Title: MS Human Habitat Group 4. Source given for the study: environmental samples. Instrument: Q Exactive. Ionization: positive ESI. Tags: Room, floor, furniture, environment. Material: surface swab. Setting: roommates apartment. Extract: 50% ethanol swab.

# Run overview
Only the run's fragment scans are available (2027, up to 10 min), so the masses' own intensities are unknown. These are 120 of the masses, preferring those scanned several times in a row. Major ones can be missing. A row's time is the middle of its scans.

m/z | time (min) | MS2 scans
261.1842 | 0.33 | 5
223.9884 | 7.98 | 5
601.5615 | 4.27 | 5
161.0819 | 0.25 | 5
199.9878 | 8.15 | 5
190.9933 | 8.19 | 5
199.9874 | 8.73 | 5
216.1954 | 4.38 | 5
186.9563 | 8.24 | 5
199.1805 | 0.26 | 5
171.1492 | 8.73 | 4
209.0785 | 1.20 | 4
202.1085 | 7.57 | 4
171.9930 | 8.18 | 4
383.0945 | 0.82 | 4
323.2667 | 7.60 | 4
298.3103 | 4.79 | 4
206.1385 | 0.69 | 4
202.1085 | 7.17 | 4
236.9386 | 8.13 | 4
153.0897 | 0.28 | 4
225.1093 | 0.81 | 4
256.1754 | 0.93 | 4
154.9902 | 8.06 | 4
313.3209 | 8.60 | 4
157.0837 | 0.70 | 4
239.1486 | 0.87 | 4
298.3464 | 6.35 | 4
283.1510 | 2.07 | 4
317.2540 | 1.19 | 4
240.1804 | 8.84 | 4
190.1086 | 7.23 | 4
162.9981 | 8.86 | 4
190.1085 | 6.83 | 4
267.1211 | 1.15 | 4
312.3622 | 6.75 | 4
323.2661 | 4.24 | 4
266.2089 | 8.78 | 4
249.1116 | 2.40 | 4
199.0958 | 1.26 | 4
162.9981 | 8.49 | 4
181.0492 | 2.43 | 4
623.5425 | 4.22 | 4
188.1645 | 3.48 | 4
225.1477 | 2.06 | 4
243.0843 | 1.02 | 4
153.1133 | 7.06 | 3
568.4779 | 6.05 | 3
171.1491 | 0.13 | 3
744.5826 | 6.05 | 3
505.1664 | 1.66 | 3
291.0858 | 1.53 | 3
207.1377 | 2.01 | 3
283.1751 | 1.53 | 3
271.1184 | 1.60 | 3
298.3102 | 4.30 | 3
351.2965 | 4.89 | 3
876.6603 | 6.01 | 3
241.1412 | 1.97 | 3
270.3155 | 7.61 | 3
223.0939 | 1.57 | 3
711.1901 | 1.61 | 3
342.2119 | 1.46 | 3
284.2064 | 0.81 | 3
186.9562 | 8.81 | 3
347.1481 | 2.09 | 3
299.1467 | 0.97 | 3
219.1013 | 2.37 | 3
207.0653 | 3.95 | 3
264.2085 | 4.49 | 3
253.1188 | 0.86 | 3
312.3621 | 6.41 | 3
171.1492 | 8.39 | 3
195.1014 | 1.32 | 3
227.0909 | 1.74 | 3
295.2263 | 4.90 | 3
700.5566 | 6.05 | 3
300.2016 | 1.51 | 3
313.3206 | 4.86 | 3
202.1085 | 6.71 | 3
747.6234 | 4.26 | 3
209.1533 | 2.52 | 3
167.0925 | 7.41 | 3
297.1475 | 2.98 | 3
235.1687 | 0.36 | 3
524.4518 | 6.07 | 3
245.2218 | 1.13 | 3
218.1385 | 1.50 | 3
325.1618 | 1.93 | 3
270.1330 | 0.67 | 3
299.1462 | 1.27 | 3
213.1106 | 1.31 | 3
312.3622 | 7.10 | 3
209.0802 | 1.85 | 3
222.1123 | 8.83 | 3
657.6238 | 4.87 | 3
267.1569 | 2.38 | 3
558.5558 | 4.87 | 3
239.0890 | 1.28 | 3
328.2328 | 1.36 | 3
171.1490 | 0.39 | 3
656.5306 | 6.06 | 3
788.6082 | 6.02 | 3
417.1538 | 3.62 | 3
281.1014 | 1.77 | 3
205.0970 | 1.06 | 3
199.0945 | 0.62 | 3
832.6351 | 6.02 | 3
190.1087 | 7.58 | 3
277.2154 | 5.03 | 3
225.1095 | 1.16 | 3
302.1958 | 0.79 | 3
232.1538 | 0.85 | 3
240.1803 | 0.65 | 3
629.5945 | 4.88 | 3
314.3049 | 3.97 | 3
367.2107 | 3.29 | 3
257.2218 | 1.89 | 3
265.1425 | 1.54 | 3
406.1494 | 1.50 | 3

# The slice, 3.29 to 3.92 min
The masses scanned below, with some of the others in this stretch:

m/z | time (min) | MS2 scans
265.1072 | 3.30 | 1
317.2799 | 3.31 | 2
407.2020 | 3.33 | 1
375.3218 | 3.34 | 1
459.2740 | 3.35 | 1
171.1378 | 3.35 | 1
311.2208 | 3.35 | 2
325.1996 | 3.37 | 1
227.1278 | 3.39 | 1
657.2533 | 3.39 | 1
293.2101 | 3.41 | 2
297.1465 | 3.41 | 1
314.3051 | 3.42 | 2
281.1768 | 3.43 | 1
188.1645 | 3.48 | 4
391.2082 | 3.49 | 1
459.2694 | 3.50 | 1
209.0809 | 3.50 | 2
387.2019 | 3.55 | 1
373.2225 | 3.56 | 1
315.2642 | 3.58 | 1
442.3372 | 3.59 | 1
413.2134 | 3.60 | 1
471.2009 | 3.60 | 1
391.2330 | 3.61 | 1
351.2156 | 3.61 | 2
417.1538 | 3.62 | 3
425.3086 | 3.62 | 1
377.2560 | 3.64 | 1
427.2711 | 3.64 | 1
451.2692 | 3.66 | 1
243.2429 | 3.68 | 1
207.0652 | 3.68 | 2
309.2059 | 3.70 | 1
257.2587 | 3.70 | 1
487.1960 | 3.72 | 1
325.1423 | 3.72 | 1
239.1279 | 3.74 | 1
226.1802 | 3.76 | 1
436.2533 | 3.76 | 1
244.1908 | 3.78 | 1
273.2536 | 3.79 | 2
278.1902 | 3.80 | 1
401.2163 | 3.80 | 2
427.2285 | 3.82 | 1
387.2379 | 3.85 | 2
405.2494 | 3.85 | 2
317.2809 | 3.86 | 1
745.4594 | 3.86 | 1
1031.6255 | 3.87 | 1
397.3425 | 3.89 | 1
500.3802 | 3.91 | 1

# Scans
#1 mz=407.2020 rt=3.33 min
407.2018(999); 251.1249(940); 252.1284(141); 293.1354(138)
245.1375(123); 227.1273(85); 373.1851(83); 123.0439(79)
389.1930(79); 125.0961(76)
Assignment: Ion C20H32NaO7+, likely [M+Na]+ of C20H32O7; structure open. Estimated probability 0.80.
Peak formulas, by exact mass:
  m/z 123.0439 C7H7O2+
  m/z 125.0961 C8H13O+
  m/z 227.1273 C12H19O4+
  m/z 245.1375 C12H21O5+
  m/z 251.1249 C12H20NaO4+
  m/z 293.1354 C14H22NaO5+
  m/z 389.1930 C20H30NaO6+
  m/z 407.2018 C20H32NaO7+ precursor

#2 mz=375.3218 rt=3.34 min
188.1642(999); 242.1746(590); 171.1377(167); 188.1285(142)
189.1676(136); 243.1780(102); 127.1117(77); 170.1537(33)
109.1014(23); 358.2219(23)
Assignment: Best ion formula, uncertain: C20H43N2O4+. Another ion of the same compound would help confirm this. Estimated probability 0.68.
Peak formulas, by exact mass:
  m/z 127.1117 C8H15O+
  m/z 171.1377 C10H19O2+
  m/z 188.1285 C9H18NO3+
  m/z 188.1642 C10H22NO2+

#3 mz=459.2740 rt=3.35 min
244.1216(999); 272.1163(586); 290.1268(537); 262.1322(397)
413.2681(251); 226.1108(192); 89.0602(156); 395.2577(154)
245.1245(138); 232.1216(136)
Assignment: Best ion formula, uncertain: C27H39O6+. The call may need more than this one scan. Much of the strong signal is not assigned to this ion.

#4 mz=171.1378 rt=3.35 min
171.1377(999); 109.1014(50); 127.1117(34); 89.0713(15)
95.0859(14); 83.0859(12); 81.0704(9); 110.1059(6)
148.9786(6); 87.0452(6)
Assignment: Ion C10H19O2+, likely [M+H]+ of C10H18O2; structure open. Estimated probability 0.90.
Peak formulas, by exact mass:
  m/z 81.0704 C6H9+
  m/z 83.0859 C6H11+
  m/z 95.0859 C7H11+
  m/z 109.1014 C8H13+
  m/z 127.1117 C8H15O+
  m/z 171.1377 C10H19O2+ precursor

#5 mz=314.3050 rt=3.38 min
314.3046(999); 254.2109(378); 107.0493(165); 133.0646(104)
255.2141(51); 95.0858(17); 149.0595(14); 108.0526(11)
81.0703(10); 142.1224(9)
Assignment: Best ion formula, uncertain: C19H40NO2+.

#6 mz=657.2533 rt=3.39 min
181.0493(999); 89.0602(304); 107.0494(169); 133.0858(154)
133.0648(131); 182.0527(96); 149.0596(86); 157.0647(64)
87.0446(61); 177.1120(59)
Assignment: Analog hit: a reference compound | O=C(CCc1ccc(O)cc1)CC(CCc1ccc(O)cc1)OC1OC(COC(=O)C=Cc2ccc(O)cc2)C(O)C(O)C1O | [M+H]+ | delta +34.0055 | +H2O2. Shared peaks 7, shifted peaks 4. Formula C34H40O13, [M+H]+. The scaffold is a hypothesis.
Peak formulas, by exact mass:
  m/z 107.0494 C7H7O+
  m/z 133.0648 C9H9O+
  m/z 149.0596 C9H9O2+
  m/z 157.0647 C11H9O+
  m/z 181.0493 C9H9O4+

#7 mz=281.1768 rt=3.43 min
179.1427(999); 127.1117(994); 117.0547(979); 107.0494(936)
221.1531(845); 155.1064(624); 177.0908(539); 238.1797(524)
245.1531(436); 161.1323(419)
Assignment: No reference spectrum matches. No confident formula. Fragments with one fitting formula: 161.1323 C12H17+, 117.0547 C5H9O3+, 107.0494 C7H7O+.

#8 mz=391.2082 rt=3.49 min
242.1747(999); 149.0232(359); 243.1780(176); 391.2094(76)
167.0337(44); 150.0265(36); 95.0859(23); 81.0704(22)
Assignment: Best ion formula, uncertain: C20H32NaO6+. This scan alone may not settle the call.

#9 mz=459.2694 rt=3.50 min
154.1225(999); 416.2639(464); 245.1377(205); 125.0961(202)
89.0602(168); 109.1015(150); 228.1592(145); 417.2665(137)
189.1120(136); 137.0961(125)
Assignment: Ion C22H39N2O8+, likely [M+H]+ of C22H38N2O8; structure open. Estimated probability 0.93.
Peak formulas, by exact mass:
  m/z 89.0602 C4H9O2+
  m/z 109.1015 C8H13+
  m/z 125.0961 C8H13O+
  m/z 137.0961 C9H13O+
  m/z 154.1225 C9H16NO+
  m/z 189.1120 C9H17O4+
  m/z 228.1592 C12H22NO3+
  m/z 245.1377 C12H21O5+
  m/z 416.2639 C21H38NO7+

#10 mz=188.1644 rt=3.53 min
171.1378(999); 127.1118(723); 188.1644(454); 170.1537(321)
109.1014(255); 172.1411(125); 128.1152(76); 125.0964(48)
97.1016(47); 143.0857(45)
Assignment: Ion C10H22NO2+, likely [M+H]+ of C10H21NO2; structure open. Estimated probability 0.76. Class: Organonitrogen compounds.
Chance of each structure for C10H21NO2 [M+H]+:
  NAE 8:0, CCCCCCCC(=O)NCCO, p=35%
  2-aminoethyl octanoate, CCCCCCCC(=O)OCCN (in silico), p=4%
  not listed, p=61%
Peak formulas, by exact mass:
  m/z 97.1016 C7H13+
  m/z 109.1014 C8H13+
  m/z 125.0964 C8H13O+
  m/z 127.1118 C8H15O+
  m/z 170.1537 C10H20NO+
  m/z 171.1378 C10H19O2+
  m/z 188.1644 C10H22NO2+ precursor

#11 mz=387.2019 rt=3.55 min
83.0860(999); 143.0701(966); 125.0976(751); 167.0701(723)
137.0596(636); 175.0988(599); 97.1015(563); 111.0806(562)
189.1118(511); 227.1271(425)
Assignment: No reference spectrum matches. No confident formula. Fragments with one fitting formula: 143.0701 C7H11O3+, 111.0806 C7H11O+, 97.1015 C7H13+, 83.0860 C6H11+.

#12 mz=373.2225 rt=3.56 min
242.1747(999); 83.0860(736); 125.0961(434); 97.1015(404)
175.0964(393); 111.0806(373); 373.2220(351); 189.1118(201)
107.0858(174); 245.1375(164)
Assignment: Best ion formula, uncertain: C19H33O7+. This scan alone may not settle the call. Estimated probability 0.80.
Peak formulas, by exact mass:
  m/z 83.0860 C6H11+
  m/z 97.1015 C7H13+
  m/z 107.0858 C8H11+
  m/z 111.0806 C7H11O+
  m/z 125.0961 C8H13O+
  m/z 175.0964 C8H15O4+
  m/z 189.1118 C9H17O4+
  m/z 245.1375 C12H21O5+
  m/z 373.2220 C19H33O7+ precursor

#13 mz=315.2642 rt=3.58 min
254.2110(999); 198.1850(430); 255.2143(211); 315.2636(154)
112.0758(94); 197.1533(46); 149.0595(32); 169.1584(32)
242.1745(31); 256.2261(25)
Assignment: Best ion formula, uncertain: C17H35N2O3+. This scan alone may not settle the call. Estimated probability 0.88.
Chance of each structure for C17H34N2O3 [M+H]+:
  2-[3-(decanoylamino)propyl-dimethylazaniumyl]acetate, CCCCCCCCCC(=O)NCCC[N+](C)(C)CC(=O)[O-], p=43%
  not listed, p=57%
Peak formulas, by exact mass:
  m/z 112.0758 C6H10NO+
  m/z 197.1533 C12H21O2+
  m/z 198.1850 C12H24NO+
  m/z 254.2110 C15H28NO2+
  m/z 315.2636 C17H35N2O3+ precursor

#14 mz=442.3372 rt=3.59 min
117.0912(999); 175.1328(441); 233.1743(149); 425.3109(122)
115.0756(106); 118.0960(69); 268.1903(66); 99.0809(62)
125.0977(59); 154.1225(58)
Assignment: [M+NH4]+ of C21H44O8; probably PPG (7), CC(O)COC(C)COC(C)COC(C)COC(C)COC(C)COC(C)CO or a near isomer. Estimated probability 0.80. Class: Organooxygen compounds.
Chance of each structure for C21H44O8 [M+NH4]+:
  PPG (7), CC(O)COC(C)COC(C)COC(C)COC(C)COC(C)COC(C)CO, p=44%
  OCCCOCCCOCCCOCCCOCCCOCCCOCCCO, p=10%
  CC(O)COCC(C)OCC(C)OCC(C)OCC(C)OCC(C)OCC(C)O, p=7%
  not listed, p=39%
Peak formulas, by exact mass:
  m/z 99.0809 C6H11O+
  m/z 115.0756 C6H11O2+
  m/z 117.0912 C6H13O2+
  m/z 154.1225 C9H16NO+
  m/z 175.1328 C9H19O3+
  m/z 233.1743 C12H25O4+
  m/z 425.3109 C21H45O8+

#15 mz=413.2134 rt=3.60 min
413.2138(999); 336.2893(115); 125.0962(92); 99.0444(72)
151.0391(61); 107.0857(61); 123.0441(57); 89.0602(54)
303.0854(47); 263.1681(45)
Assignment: Best ion formula, uncertain: C19H34NaO8+. Another ion of the same compound would help confirm this. Estimated probability 0.71.
Peak formulas, by exact mass:
  m/z 89.0602 C4H9O2+
  m/z 99.0444 C5H7O2+
  m/z 107.0857 C8H11+
  m/z 123.0441 C7H7O2+
  m/z 125.0962 C8H13O+
  m/z 151.0391 C8H7O3+
  m/z 413.2138 C19H34NaO8+ precursor

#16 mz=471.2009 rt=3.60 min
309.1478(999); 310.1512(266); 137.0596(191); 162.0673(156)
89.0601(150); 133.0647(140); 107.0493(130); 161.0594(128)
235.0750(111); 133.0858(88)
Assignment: Best ion formula, uncertain: C26H31O8+. Estimated probability 0.75.
Peak formulas, by exact mass:
  m/z 89.0601 C4H9O2+
  m/z 107.0493 C7H7O+
  m/z 133.0647 C9H9O+
  m/z 133.0858 C6H13O3+
  m/z 137.0596 C8H9O2+
  m/z 161.0594 C10H9O2+
  m/z 162.0673 C10H10O2+•
  m/z 235.0750 C16H11O2+
  m/z 309.1478 C20H21O3+

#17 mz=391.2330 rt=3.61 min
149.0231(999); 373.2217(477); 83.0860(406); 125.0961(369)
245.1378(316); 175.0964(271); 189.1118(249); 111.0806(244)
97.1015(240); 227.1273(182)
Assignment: Best ion formula, uncertain: C19H35O8+.
Peak formulas, by exact mass:
  m/z 83.0860 C6H11+
  m/z 97.1015 C7H13+
  m/z 111.0806 C7H11O+
  m/z 125.0961 C8H13O+
  m/z 149.0231 C8H5O3+
  m/z 175.0964 C8H15O4+
  m/z 189.1118 C9H17O4+
  m/z 227.1273 C12H19O4+
  m/z 245.1378 C12H21O5+
  m/z 373.2217 C19H33O7+

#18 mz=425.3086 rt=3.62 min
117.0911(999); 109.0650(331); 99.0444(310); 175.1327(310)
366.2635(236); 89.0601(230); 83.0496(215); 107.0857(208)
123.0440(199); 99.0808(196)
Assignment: Best ion formula, uncertain: C21H45O8+. This scan alone may not settle the call. Estimated probability 0.71.
Peak formulas, by exact mass:
  m/z 83.0496 C5H7O+
  m/z 89.0601 C4H9O2+
  m/z 99.0444 C5H7O2+
  m/z 99.0808 C6H11O+
  m/z 107.0857 C8H11+
  m/z 109.0650 C7H9O+
  m/z 117.0911 C6H13O2+
  m/z 123.0440 C7H7O2+
  m/z 175.1327 C9H19O3+

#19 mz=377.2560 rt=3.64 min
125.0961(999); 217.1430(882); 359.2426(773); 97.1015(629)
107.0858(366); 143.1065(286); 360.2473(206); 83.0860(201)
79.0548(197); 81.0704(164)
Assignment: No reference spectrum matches. No confident formula. Fragments with one fitting formula: 143.1065 C8H15O2+, 125.0961 C8H13O+, 107.0858 C8H11+, 97.1015 C7H13+, 83.0860 C6H11+, 81.0704 C6H9+, 79.0548 C6H7+.

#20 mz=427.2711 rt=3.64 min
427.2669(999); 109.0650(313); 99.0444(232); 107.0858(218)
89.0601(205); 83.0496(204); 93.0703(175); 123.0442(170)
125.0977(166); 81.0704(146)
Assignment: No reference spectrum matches. No confident formula. Fragments with one fitting formula: 123.0442 C7H7O2+, 109.0650 C7H9O+, 107.0858 C8H11+, 99.0444 C5H7O2+, 93.0703 C7H9+, 89.0601 C4H9O2+, 83.0496 C5H7O+, 81.0704 C6H9+. Often a marker: 89.0601 (polyethylene glycol unit); isomers are possible.

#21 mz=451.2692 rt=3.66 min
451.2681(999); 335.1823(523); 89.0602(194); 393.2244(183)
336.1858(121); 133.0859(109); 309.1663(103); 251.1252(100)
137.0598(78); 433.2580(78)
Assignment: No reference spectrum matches. No confident formula. Fragments with one fitting formula: 137.0598 C8H9O2+, 133.0859 C6H13O3+, 89.0602 C4H9O2+. Often a marker: 133.0859 (polyethylene glycol unit), 89.0602 (polyethylene glycol unit); isomers are possible.

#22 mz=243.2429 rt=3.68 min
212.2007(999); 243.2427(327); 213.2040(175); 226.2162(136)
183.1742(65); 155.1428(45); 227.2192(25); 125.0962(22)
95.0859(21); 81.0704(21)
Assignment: Ion C14H31N2O+, likely [M+H]+ of C14H30N2O; structure open. Estimated probability 0.97.
Peak formulas, by exact mass:
  m/z 155.1428 C10H19O+
  m/z 183.1742 C12H23O+
  m/z 212.2007 C13H26NO+
  m/z 226.2162 C14H28NO+
  m/z 243.2427 C14H31N2O+ precursor

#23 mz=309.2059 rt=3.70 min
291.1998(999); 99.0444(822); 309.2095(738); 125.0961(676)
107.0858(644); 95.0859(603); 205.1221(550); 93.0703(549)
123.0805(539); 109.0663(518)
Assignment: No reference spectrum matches. No confident formula. Fragments with one fitting formula: 125.0961 C8H13O+, 123.0805 C8H11O+, 107.0858 C8H11+, 99.0444 C5H7O2+, 95.0859 C7H11+, 93.0703 C7H9+.

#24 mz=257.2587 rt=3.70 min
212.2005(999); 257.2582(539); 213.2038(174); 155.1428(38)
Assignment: [M+H]+ of C15H32N2O, probably N-[3-(dimethylamino)propyl]decanamide, CCCCCCCCCC(=O)NCCCN(C)C. Estimated probability 0.79. Class: Fatty Acyls.
Chance of each structure for C15H32N2O [M+H]+:
  N-[3-(dimethylamino)propyl]decanamide, CCCCCCCCCC(=O)NCCCN(C)C, p=79%
  not listed, p=21%
Peak formulas, by exact mass:
  m/z 212.2005 C13H26NO+
  m/z 257.2582 C15H33N2O+ precursor

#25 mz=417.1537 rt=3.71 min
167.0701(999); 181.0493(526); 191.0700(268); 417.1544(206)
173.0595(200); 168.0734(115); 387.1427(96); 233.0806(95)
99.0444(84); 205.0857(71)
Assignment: Tentatively Ciwujiatone, COc1cc(C(=O)C2COC(c3cc(OC)c(O)c(OC)c3)C2CO)cc(OC)c1O (C22H26O9, [M+H-H2O]+). Estimated probability 0.56. Class: Furanoid lignans.
Chance of each structure for C22H26O9 [M+H-H2O]+:
  Ciwujiatone, COc1cc(C(=O)C2COC(c3cc(OC)c(O)c(OC)c3)C2CO)cc(OC)c1O, p=56%
  COc1cc(C2OCC3C2COC3(O)c2cc(OC)c(O)c(OC)c2)cc(OC)c1O (in silico), p=3%
  not listed, p=41%
Peak formulas, by exact mass:
  m/z 99.0444 C5H7O2+
  m/z 167.0701 C9H11O3+
  m/z 173.0595 C11H9O2+
  m/z 181.0493 C9H9O4+
  m/z 191.0700 C11H11O3+
  m/z 205.0857 C12H13O3+
  m/z 233.0806 C13H13O4+
  m/z 387.1427 C21H23O7+
  m/z 417.1544 C22H25O8+ precursor

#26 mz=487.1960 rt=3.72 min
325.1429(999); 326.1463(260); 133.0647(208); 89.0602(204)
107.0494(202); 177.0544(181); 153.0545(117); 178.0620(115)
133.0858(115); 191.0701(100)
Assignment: Formula only (level 4): ion C26H31O9+; adduct uncertain.
Peak formulas, by exact mass:
  m/z 89.0602 C4H9O2+
  m/z 107.0494 C7H7O+
  m/z 133.0647 C9H9O+
  m/z 133.0858 C6H13O3+
  m/z 153.0545 C8H9O3+
  m/z 177.0544 C10H9O3+
  m/z 178.0620 C10H10O3+•
  m/z 191.0701 C11H11O3+
  m/z 325.1429 C20H21O4+

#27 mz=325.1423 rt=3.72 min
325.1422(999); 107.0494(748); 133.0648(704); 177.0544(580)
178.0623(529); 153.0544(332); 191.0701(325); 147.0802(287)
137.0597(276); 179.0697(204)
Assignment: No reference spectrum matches. Candidate ion formulas, none certain: C20H21O4+, score 0.61. Under C20H21O4+: fragments: 191.0701 C11H11O3+, 179.0697 C10H11O3+, 177.0544 C10H9O3+, 153.0544 C8H9O3+, 147.0802 C10H11O+, 137.0597 C8H9O2+, 133.0648 C9H9O+, 107.0494 C7H7O+.

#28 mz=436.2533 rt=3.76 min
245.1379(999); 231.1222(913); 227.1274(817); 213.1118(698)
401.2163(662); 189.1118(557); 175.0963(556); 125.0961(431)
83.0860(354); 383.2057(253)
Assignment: Best ion formula, uncertain: C20H38NO9+.
Peak formulas, by exact mass:
  m/z 83.0860 C6H11+
  m/z 125.0961 C8H13O+
  m/z 175.0963 C8H15O4+
  m/z 189.1118 C9H17O4+
  m/z 213.1118 C11H17O4+
  m/z 227.1274 C12H19O4+
  m/z 231.1222 C11H19O5+
  m/z 245.1379 C12H21O5+
  m/z 383.2057 C20H31O7+
  m/z 401.2163 C20H33O8+

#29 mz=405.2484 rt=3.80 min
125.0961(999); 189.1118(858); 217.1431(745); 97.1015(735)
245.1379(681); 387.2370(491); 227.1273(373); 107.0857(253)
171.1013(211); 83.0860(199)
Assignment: Best ion formula, uncertain: C20H37O8+.
Peak formulas, by exact mass:
  m/z 83.0860 C6H11+
  m/z 97.1015 C7H13+
  m/z 107.0857 C8H11+
  m/z 125.0961 C8H13O+
  m/z 171.1013 C9H15O3+
  m/z 189.1118 C9H17O4+
  m/z 217.1431 C11H21O4+
  m/z 227.1273 C12H19O4+
  m/z 245.1379 C12H21O5+
  m/z 387.2370 C20H35O7+

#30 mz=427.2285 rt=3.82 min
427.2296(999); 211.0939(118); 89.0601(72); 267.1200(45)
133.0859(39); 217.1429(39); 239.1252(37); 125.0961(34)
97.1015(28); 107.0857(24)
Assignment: Best ion formula, uncertain: C20H36NaO8+.
Peak formulas, by exact mass:
  m/z 89.0601 C4H9O2+
  m/z 97.1015 C7H13+
  m/z 107.0857 C8H11+
  m/z 125.0961 C8H13O+
  m/z 133.0859 C6H13O3+
  m/z 211.0939 C9H16NaO4+
  m/z 217.1429 C11H21O4+
  m/z 239.1252 C11H20NaO4+
  m/z 267.1200 C12H20NaO5+
  m/z 427.2296 C20H36NaO8+ precursor

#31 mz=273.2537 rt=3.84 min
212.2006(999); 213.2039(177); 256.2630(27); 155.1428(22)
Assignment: The ion is C15H33N2O2+. Estimated probability 0.99.
Peak formulas, by exact mass:
  m/z 212.2006 C13H26NO+

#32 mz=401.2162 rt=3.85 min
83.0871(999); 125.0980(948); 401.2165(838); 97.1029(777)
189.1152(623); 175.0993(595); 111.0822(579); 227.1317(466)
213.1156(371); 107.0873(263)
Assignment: Best ion formula, uncertain: C20H33O8+. Another ion of the same compound would help confirm this. Much of the strong signal is not assigned to this ion.

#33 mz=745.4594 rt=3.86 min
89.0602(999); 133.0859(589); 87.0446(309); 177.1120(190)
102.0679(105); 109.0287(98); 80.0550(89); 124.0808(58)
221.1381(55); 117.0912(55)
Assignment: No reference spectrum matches. No confident formula. Fragments with one fitting formula: 133.0859 C6H13O3+, 117.0912 C6H13O2+, 109.0287 C6H5O2+, 89.0602 C4H9O2+, 87.0446 C4H7O2+. Often a marker: 133.0859 (polyethylene glycol unit), 89.0602 (polyethylene glycol unit); isomers are possible.

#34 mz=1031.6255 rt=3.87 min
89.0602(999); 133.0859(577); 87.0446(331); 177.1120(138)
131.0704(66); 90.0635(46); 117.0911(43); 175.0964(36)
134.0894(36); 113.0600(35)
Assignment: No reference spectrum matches. No confident formula. Fragments with one fitting formula: 133.0859 C6H13O3+, 131.0704 C6H11O3+, 89.0602 C4H9O2+, 87.0446 C4H7O2+. Often a marker: 133.0859 (polyethylene glycol unit), 89.0602 (polyethylene glycol unit); isomers are possible.

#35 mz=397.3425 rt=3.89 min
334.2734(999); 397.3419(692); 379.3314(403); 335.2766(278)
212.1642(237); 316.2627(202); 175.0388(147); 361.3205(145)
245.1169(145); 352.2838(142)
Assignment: Best ion formula, uncertain: C23H45N2O3+. Estimated probability 0.50.
Peak formulas, by exact mass:
  m/z 212.1642 C12H22NO2+
  m/z 316.2627 C21H34NO+
  m/z 334.2734 C21H36NO2+
  m/z 352.2838 C21H38NO3+
  m/z 361.3205 C23H41N2O+
  m/z 379.3314 C23H43N2O2+
  m/z 397.3419 C23H45N2O3+ precursor

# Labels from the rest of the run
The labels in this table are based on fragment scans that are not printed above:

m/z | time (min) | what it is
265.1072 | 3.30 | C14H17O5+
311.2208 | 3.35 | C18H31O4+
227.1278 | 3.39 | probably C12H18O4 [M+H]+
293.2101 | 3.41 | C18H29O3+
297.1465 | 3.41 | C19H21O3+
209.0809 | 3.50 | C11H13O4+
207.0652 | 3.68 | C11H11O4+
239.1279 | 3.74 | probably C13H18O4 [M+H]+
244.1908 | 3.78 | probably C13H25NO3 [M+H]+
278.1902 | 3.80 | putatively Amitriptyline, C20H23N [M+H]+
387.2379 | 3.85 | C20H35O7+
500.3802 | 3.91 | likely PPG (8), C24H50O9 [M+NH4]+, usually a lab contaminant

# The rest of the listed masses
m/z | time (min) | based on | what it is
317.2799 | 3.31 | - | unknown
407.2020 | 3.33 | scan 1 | probably C20H32O7 [M+Na]+
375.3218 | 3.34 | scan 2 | tentatively C20H43N2O4+
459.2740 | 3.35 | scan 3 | tentatively C27H39O6+ (the spectrum may be mixed)
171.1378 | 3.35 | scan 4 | probably C10H18O2 [M+H]+
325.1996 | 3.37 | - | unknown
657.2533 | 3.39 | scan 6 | probably C34H40O13 [M+H]+
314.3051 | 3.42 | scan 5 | tentatively C19H40NO2+
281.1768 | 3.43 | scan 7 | unknown
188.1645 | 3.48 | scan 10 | probably C10H21NO2 [M+H]+
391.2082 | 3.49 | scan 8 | tentatively C20H32NaO6+
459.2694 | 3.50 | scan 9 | probably C22H38N2O8 [M+H]+
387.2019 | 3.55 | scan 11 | unknown
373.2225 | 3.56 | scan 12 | tentatively C19H33O7+
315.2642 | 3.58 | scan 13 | tentatively C17H35N2O3+
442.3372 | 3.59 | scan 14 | likely PPG (7) or an isomer, C21H44O8 [M+NH4]+, usually a lab contaminant
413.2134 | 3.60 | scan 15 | tentatively C19H34NaO8+
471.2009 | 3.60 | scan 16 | tentatively C26H31O8+
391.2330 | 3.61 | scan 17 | tentatively C19H35O8+
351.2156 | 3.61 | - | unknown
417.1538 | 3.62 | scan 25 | tentatively Ciwujiatone, C22H26O9 [M+H-H2O]+
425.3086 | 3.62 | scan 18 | tentatively C21H45O8+
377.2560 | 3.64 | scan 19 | unknown
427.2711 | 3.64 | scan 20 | unknown
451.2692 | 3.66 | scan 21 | unknown
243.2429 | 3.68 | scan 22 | probably C14H30N2O [M+H]+
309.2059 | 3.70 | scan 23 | unknown
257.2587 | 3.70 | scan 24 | likely N-[3-(dimethylamino)propyl]decanamide, C15H32N2O [M+H]+, usually a lab contaminant
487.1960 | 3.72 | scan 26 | C26H31O9+
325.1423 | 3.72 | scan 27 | unknown
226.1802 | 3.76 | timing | probably [M+H-H2O]+ of the molecule that gives 244.1908 (C13H25NO3)
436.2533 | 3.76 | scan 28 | tentatively C20H38NO9+
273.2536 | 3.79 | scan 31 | C15H33N2O2+
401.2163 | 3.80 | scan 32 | tentatively C20H33O8+ (the spectrum may be mixed)
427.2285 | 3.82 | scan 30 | tentatively C20H36NaO8+
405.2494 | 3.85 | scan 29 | tentatively C20H37O8+
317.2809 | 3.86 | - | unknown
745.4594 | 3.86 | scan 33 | unknown
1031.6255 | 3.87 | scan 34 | unknown
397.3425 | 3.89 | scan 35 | tentatively C23H45N2O3+

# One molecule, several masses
- At 3.78 min, 2 masses probably come from one molecule, C13H25NO3: 244.1908 [M+H]+ and 226.1802 [M+H-H2O]+.